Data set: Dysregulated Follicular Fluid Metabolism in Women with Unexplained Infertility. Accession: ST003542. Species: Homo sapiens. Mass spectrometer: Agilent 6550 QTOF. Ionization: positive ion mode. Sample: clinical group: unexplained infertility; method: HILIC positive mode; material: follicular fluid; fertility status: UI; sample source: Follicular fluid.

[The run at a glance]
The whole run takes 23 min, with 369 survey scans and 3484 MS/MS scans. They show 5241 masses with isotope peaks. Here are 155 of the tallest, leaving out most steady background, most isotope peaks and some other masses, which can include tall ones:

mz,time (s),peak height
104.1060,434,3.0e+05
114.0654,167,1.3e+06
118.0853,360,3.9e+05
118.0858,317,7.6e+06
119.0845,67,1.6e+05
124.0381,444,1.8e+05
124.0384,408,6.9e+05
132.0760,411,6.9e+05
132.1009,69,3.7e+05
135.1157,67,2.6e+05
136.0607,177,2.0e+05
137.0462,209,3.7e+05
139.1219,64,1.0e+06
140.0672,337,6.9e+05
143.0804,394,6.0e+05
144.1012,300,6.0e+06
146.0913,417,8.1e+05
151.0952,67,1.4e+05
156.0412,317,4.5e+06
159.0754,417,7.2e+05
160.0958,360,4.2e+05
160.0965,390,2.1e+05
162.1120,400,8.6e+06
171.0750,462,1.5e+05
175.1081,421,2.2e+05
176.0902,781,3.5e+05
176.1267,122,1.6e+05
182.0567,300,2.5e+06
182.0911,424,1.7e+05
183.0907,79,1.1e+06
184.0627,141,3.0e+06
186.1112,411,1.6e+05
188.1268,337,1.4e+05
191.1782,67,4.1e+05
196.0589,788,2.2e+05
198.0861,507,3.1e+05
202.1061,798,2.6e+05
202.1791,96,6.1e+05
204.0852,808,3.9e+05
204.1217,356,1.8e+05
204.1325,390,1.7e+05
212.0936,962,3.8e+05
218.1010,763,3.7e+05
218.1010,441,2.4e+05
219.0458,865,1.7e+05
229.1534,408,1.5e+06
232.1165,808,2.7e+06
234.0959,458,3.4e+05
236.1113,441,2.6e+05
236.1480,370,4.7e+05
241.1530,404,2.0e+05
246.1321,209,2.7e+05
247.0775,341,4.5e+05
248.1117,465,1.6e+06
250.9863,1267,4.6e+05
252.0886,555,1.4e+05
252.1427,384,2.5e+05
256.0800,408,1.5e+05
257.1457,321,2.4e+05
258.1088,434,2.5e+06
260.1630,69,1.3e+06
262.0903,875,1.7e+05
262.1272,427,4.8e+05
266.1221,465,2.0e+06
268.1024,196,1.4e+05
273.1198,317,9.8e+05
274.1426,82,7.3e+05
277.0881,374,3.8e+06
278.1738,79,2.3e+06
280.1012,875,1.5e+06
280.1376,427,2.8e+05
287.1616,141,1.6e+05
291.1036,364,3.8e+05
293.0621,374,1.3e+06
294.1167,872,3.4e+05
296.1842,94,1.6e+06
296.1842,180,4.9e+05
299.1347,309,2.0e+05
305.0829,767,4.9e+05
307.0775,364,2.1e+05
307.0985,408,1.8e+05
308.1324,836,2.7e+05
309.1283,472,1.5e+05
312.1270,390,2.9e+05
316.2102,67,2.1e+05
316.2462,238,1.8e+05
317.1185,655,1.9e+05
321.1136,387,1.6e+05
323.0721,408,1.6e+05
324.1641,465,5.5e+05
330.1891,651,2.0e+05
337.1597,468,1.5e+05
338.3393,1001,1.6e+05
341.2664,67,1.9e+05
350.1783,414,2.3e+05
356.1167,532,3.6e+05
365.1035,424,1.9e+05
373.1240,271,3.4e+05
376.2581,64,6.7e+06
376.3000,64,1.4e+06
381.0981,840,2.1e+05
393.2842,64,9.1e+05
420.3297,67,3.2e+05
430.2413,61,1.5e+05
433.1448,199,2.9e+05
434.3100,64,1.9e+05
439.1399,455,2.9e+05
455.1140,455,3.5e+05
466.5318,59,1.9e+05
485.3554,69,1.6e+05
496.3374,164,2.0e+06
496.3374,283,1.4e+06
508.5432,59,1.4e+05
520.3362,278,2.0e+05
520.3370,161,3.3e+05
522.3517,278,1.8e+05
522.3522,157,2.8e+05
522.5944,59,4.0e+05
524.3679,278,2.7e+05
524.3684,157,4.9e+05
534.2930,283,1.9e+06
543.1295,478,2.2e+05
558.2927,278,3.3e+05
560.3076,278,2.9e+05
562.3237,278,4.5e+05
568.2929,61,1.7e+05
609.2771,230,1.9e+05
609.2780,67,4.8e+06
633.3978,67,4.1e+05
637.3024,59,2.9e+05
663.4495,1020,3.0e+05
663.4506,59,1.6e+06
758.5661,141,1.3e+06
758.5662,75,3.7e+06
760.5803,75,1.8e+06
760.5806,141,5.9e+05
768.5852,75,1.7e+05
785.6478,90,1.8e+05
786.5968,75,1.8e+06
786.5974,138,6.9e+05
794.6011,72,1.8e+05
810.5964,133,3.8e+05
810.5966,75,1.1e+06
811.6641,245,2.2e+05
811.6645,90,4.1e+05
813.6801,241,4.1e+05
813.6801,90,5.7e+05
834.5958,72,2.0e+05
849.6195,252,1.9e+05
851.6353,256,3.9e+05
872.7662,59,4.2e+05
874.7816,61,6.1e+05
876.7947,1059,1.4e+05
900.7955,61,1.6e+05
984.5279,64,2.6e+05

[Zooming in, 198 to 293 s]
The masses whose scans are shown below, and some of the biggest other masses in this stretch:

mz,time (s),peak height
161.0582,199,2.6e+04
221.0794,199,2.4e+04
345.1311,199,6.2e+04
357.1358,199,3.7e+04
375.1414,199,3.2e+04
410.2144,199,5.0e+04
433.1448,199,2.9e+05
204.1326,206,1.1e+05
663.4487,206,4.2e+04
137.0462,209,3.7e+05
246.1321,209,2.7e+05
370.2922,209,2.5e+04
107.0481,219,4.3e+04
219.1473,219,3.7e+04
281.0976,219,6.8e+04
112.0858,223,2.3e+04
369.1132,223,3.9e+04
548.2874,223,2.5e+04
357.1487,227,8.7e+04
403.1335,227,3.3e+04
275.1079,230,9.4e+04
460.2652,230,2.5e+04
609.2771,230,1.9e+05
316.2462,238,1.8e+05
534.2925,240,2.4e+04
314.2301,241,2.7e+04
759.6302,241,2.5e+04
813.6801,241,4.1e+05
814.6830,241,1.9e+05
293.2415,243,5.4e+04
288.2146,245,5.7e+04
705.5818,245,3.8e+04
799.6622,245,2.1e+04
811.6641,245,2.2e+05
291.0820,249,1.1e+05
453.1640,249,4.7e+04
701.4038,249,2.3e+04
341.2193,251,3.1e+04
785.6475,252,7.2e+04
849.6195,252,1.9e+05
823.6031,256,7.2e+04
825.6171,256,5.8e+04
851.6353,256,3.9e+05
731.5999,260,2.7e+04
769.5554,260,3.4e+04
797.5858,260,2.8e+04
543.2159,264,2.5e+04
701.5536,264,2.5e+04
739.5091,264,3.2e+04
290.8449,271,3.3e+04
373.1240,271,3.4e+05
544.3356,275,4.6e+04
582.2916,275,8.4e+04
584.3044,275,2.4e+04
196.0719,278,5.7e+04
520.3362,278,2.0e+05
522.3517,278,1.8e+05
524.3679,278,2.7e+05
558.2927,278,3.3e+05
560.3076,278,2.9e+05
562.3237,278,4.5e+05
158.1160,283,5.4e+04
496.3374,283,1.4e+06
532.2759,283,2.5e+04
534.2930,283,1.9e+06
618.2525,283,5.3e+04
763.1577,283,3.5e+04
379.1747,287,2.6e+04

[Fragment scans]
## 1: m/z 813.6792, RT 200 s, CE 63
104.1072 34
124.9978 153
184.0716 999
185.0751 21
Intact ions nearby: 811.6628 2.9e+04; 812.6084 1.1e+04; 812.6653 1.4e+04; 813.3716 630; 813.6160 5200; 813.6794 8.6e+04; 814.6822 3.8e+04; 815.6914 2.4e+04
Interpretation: sphingomyelin; SM 42:2;O2; C47H93N2O6P; [M+H]+.
Peak formulas, by exact mass: 184.0716 C5H15NO4P+

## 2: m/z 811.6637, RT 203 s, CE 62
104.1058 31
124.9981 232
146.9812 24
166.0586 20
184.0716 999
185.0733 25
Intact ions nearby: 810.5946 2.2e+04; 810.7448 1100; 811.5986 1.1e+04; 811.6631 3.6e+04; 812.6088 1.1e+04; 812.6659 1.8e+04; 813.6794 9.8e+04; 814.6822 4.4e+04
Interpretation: Probably SM 42:3;O2, C47H91N2O6P, as [M+H]+. (p = 0.75).
Peak formulas, by exact mass: 184.0716 C5H15NO4P+ | 124.9981 C2H6O4P+

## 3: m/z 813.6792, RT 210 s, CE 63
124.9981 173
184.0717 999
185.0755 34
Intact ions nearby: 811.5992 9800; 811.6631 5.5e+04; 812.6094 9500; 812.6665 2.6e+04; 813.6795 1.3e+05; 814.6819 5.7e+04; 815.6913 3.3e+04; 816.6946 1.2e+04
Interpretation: Lipid: SM 42:2;O2 (C47H93N2O6P, [M+H]+).
Peak formulas, by exact mass: 184.0717 C5H15NO4P+ | 124.9981 C2H6O4P+

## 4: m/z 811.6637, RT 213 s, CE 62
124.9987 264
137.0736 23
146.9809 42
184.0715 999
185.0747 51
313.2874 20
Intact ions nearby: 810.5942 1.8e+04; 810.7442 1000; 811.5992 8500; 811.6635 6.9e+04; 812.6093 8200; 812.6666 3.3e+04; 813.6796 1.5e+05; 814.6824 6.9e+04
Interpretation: Tentatively the lipid SM 42:3;O2 (C47H91N2O6P, [M+H]+). (p = 0.56).
Peak formulas, by exact mass: 184.0715 C5H15NO4P+ | 124.9987 C2H6O4P+

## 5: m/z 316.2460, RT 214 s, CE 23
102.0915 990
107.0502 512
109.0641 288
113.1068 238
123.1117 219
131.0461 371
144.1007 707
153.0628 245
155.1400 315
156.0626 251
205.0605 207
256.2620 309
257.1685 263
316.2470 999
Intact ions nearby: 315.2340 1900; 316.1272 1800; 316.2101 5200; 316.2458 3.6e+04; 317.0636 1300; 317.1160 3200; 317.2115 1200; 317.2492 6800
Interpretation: Fragments with one fitting formula: 144.1007 C7H14NO2+, 109.0641 C7H9O+. No confident formula. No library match.

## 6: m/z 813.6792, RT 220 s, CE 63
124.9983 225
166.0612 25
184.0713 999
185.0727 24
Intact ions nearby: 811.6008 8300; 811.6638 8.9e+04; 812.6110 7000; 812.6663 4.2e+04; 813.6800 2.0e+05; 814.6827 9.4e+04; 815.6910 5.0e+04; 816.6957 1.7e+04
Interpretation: Fragments are those of a sphingomyelin. Mass fits SM 42:2;O2, C47H93N2O6P, as [M+H]+.
Peak formulas, by exact mass: 184.0713 C5H15NO4P+ | 124.9983 C2H6O4P+

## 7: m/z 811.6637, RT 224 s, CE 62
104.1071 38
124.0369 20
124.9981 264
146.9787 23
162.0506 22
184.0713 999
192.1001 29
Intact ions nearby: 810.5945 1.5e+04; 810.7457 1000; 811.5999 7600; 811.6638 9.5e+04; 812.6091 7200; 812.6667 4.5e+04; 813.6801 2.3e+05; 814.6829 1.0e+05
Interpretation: Probably SM 42:3;O2, C47H91N2O6P, as [M+H]+. (p = 0.74).
Peak formulas, by exact mass: 184.0713 C5H15NO4P+ | 124.9981 C2H6O4P+

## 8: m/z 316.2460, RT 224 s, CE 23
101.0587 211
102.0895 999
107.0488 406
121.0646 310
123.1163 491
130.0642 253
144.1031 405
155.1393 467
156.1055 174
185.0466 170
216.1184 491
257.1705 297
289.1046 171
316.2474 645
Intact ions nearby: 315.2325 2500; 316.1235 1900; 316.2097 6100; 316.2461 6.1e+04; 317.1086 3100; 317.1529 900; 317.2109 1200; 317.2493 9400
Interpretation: Fragments with one fitting formula: 101.0587 C5H9O2+. No confident formula. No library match.

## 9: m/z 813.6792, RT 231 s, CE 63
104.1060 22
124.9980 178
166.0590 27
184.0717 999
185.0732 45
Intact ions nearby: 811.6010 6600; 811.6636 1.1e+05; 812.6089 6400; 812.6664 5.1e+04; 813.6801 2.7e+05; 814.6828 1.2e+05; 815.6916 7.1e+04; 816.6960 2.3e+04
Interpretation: SM 42:2;O2, C47H93N2O6P, [M+H]+; sphingomyelin by its class-specific fragments.
Peak formulas, by exact mass: 184.0717 C5H15NO4P+ | 124.9980 C2H6O4P+

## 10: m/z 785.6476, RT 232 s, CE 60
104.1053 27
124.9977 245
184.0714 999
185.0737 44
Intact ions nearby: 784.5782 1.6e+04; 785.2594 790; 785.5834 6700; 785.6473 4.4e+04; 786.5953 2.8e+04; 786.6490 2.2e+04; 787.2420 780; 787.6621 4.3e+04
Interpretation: sphingomyelin; SM 40:2;O2; C45H89N2O6P; [M+H]+. Sum composition; the individual chains are not resolved.
Peak formulas, by exact mass: 184.0714 C5H15NO4P+

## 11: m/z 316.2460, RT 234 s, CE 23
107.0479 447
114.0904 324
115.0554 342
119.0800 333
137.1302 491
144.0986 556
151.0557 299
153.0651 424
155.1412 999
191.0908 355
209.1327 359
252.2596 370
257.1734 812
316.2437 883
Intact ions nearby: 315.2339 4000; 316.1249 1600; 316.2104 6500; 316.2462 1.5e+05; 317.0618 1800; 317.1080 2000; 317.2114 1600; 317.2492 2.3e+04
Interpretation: Tentative composition C17H34NO4+.

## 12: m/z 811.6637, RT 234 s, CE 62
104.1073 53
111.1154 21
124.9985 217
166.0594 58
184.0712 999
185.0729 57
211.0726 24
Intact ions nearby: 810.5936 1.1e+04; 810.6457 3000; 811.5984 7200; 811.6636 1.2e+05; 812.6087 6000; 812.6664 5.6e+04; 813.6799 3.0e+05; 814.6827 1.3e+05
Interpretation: [M+H]+ of SM 42:3;O2, C47H91N2O6P (rule-based lipid annotation).
Peak formulas, by exact mass: 184.0712 C5H15NO4P+ | 124.9985 C2H6O4P+

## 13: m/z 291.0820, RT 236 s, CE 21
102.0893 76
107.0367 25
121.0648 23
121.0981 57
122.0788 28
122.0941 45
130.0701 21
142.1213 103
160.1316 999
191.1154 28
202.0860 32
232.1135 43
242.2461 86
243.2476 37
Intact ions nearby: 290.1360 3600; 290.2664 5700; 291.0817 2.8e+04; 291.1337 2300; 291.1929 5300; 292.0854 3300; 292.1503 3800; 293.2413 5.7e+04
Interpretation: Fragments with one fitting formula: 142.1213 C8H16NO+. No confident formula. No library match.

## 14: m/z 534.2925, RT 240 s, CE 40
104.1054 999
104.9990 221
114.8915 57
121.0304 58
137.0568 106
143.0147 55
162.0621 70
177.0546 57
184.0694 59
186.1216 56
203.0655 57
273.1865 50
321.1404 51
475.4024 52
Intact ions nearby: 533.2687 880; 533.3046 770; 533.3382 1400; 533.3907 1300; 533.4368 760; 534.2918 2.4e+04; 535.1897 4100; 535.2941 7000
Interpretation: Tentatively the lipid LPC 16:0 (C24H50NO7P, [M+K]+). This ion alone may not settle the call. (p = 0.60).
Peak formulas, by exact mass: 104.1054 C5H14NO+

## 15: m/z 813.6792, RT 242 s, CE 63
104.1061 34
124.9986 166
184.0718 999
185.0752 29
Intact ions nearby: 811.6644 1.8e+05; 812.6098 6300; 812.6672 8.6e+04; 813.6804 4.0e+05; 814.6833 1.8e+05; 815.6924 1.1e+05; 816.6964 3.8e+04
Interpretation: Level 3: SM 42:2;O2 | C47H93N2O6P | [M+H]+.
Peak formulas, by exact mass: 184.0718 C5H15NO4P+ | 124.9986 C2H6O4P+

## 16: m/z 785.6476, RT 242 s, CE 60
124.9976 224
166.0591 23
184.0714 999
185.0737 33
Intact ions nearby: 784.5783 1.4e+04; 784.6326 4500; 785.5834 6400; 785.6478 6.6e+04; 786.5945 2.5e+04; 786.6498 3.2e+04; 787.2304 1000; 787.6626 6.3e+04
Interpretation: sphingomyelin; SM 40:2;O2; C45H89N2O6P; [M+H]+. Sum composition; the individual chains are not resolved.
Peak formulas, by exact mass: 184.0714 C5H15NO4P+

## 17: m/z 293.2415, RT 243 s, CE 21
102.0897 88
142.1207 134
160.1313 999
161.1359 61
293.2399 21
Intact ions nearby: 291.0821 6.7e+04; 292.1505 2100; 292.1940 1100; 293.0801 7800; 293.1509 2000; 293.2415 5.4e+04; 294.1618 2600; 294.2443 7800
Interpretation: Tentatively Edetol, CC(O)CN(CCN(CC(C)O)CC(C)O)CC(C)O (C14H32N2O4, [M+H]+). (p = 0.53). Class: Organonitrogen compounds.
Peak formulas, by exact mass: 293.2399 C14H33N2O4+ (precursor) | 160.1313 C8H18NO2+ | 142.1207 C8H16NO+ | 102.0897 C5H12NO+
Candidates for C14H32N2O4 [M+H]+, with the chance of each: Edetol, CC(O)CN(CCN(CC(C)O)CC(C)O)CC(C)O: 0.53 | other: 0.47

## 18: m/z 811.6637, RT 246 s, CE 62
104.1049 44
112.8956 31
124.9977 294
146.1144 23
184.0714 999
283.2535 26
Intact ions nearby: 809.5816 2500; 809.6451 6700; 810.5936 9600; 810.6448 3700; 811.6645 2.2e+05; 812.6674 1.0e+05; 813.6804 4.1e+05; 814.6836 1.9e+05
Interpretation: Lipid: SM 42:3;O2 (C47H91N2O6P, [M+H]+).
Peak formulas, by exact mass: 184.0714 C5H15NO4P+

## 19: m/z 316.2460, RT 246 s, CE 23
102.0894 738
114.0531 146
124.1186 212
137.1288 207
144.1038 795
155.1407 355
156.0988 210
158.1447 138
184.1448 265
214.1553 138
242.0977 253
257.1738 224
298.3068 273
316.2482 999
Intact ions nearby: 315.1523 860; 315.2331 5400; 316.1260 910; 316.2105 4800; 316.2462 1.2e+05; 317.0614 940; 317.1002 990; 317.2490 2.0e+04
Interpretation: No confident formula. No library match.

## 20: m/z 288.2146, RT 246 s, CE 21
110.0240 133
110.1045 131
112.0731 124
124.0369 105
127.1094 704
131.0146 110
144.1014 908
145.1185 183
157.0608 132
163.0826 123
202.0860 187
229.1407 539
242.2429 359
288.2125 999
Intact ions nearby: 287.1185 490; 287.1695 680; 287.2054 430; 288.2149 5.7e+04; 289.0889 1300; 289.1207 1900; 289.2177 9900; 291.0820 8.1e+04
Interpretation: Tentative composition C15H30NO4+. A better scan would help confirm this.

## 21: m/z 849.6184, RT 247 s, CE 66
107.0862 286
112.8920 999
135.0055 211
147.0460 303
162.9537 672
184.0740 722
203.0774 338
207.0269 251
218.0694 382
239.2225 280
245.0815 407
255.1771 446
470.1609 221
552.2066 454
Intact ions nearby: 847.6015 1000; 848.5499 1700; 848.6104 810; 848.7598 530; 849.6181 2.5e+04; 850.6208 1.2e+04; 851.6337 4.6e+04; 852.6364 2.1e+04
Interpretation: Tentative composition C47H91KN2O6P+. This ion alone may not settle the call.

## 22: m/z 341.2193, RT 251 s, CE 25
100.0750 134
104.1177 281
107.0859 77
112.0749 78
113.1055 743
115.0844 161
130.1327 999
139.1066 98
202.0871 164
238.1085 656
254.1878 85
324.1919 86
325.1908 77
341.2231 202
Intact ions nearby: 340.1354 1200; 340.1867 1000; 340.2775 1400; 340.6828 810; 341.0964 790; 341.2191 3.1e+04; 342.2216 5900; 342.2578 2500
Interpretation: Fragments with one fitting formula: 130.1327 C6H16N3+, 112.0749 C6H10NO+, 100.0750 C5H10NO+. No confident formula. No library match.

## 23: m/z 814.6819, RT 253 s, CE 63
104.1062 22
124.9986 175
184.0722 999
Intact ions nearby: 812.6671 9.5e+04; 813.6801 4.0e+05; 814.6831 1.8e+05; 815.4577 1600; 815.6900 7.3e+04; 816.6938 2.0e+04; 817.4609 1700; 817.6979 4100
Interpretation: Probably SM 42:2;O2, C47H93N2O6P, as [M+H]+. The selected precursor is its M+1 isotope peak. (p = 0.75)

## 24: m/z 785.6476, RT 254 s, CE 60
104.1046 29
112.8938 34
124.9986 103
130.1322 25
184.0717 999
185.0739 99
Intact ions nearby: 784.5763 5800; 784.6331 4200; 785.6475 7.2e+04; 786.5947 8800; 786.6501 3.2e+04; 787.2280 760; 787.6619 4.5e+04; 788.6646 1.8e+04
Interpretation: sphingomyelin; SM 40:2;O2; C45H89N2O6P; [M+H]+.
Peak formulas, by exact mass: 184.0717 C5H15NO4P+ | 124.9986 C2H6O4P+

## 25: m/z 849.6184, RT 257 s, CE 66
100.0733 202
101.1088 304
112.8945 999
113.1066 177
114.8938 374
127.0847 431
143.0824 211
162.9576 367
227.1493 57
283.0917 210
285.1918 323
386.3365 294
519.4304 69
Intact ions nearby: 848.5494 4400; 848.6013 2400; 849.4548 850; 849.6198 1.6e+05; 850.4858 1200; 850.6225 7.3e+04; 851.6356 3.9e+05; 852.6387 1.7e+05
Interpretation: Composition C47H91KN2O6P+; not identified further. This ion alone may not settle the call.

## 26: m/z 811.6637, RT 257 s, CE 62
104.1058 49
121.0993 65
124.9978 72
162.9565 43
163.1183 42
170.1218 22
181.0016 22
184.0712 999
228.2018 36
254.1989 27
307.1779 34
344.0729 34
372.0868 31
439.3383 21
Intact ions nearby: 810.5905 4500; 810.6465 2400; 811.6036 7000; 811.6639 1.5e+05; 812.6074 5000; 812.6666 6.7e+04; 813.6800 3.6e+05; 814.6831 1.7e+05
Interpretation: Lipid: SM 42:3;O2 (C47H91N2O6P, [M+H]+). Only the total of carbons and double bonds is known.
Peak formulas, by exact mass: 184.0712 C5H15NO4P+ | 121.0993 C9H13+ | 104.1058 C5H14NO+

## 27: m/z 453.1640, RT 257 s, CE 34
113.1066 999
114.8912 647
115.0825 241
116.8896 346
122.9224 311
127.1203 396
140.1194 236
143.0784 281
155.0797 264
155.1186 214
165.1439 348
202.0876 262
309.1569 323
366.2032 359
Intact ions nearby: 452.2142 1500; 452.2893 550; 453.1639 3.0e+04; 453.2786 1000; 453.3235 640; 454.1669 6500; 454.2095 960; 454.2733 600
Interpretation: Fragments with one fitting formula: 155.0797 C7H11N2O2+, 113.1066 C6H13N2+. No confident formula. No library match.

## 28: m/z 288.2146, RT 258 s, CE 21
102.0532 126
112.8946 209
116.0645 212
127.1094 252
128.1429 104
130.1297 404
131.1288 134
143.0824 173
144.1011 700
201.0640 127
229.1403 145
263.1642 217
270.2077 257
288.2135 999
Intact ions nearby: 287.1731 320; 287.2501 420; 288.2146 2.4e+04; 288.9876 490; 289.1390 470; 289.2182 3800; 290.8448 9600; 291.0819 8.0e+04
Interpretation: Tentative composition C15H30NO4+.

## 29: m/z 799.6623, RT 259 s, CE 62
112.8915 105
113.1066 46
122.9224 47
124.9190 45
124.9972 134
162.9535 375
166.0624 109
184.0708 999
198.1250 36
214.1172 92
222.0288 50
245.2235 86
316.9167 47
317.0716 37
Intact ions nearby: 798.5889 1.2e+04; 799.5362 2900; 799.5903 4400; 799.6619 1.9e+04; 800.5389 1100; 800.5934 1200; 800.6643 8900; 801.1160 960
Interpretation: sphingomyelin; SM 41:2;O2; C46H91N2O6P; [M+H]+.
Peak formulas, by exact mass: 245.2235 C18H29+ | 222.0288 C10H9NO3P+ | 214.1172 C7H21NO4P+ | 184.0708 C5H15NO4P+ | 124.9972 C4HN2O3+ | 113.1066 C6H13N2+

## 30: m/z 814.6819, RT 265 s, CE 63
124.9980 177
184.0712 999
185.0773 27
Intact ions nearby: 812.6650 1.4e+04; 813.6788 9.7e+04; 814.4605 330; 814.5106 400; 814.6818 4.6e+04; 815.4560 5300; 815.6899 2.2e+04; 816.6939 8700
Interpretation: Probably SM 42:2;O2, C47H93N2O6P, as [M+H]+. The selected precursor is its M+1 isotope peak. (p = 0.76)

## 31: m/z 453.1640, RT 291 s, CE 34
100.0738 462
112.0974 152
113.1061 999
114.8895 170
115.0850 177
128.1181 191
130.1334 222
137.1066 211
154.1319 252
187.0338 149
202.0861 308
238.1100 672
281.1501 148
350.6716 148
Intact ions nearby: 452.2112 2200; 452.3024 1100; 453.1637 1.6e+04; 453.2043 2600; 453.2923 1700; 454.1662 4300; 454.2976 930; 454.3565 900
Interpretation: Tentative composition C24H30KO6+. This ion alone may not settle the call. Some main peaks are unassigned, so the spectrum may be mixed.

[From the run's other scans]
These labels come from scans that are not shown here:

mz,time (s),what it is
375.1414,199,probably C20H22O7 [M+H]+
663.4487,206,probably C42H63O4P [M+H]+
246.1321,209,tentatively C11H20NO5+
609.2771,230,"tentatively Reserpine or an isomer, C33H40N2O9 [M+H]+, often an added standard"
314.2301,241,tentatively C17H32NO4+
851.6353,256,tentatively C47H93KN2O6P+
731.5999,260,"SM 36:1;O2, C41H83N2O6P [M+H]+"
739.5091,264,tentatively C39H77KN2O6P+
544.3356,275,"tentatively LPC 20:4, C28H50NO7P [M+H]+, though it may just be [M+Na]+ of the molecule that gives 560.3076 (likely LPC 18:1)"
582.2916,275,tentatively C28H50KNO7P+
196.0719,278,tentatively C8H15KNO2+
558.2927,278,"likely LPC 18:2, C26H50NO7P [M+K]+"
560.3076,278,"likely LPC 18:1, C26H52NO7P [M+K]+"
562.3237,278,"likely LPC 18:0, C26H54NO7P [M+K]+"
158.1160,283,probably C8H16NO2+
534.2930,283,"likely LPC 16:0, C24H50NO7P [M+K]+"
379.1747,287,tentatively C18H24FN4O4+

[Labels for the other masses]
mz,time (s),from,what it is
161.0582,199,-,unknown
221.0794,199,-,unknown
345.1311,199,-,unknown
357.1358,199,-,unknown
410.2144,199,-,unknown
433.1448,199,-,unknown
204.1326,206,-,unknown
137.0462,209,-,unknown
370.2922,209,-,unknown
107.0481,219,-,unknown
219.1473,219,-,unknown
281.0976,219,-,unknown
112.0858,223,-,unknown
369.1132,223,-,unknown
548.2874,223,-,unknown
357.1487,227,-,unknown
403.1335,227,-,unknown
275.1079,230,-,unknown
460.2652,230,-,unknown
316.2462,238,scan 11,tentatively C17H34NO4+
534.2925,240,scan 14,"tentatively LPC 16:0, C24H50NO7P [M+K]+"
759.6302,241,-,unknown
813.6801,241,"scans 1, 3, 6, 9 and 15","SM 42:2;O2, C47H93N2O6P [M+H]+"
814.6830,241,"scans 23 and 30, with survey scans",probably an isotope peak of 813.6801
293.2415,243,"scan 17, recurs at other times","tentatively Edetol, C14H32N2O4 [M+H]+, usually a lab contaminant (perhaps background, or a peak's tail)"
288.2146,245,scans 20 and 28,tentatively C15H30NO4+
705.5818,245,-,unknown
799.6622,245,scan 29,"SM 41:2;O2, C46H91N2O6P [M+H]+"
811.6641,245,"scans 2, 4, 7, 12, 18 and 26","likely SM 42:3;O2, C47H91N2O6P [M+H]+"
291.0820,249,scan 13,unknown
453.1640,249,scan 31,tentatively C24H30KO6+ (the spectrum may be mixed)
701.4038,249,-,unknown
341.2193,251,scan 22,unknown
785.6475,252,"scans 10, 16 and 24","SM 40:2;O2, C45H89N2O6P [M+H]+"
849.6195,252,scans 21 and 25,tentatively C47H91KN2O6P+
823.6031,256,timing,probably [M+K]+ of the molecule that gives 785.6475 (SM 40:2;O2)
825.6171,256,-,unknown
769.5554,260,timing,probably [M+K]+ of the molecule that gives 731.5999 (SM 36:1;O2)
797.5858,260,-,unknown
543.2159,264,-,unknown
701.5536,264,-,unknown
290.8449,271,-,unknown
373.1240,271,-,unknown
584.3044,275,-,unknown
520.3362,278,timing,probably [M+H]+ of the molecule that gives 558.2927 (likely LPC 18:2)
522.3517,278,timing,probably [M+H]+ of the molecule that gives 560.3076 (likely LPC 18:1)
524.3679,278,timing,probably [M+H]+ of the molecule that gives 562.3237 (likely LPC 18:0)
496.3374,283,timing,probably [M+H]+ of the molecule that gives 534.2930 (likely LPC 16:0)
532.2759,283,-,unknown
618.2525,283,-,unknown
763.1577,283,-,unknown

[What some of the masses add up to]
- At 252 s, 2 masses probably come from one molecule, SM 40:2;O2 (C45H89N2O6P): 785.6475 [M+H]+ and 823.6031 [M+K]+.
- At 260 s, 2 masses probably come from one molecule, SM 36:1;O2 (C41H83N2O6P): 731.5999 [M+H]+ and 769.5554 [M+K]+.
- At 278 s, 2 masses probably come from one molecule, likely LPC 18:0 (C26H54NO7P): 562.3237 [M+K]+ and 524.3679 [M+H]+.
- At 278 s, 2 masses probably come from one molecule, likely LPC 18:2 (C26H50NO7P): 558.2927 [M+K]+ and 520.3362 [M+H]+.
- At 278 s, 2 masses probably come from one molecule, likely LPC 18:1 (C26H52NO7P): 560.3076 [M+K]+ and 522.3517 [M+H]+.
- At 283 s, 2 masses probably come from one molecule, likely LPC 16:0 (C24H50NO7P): 534.2930 [M+K]+ and 496.3374 [M+H]+.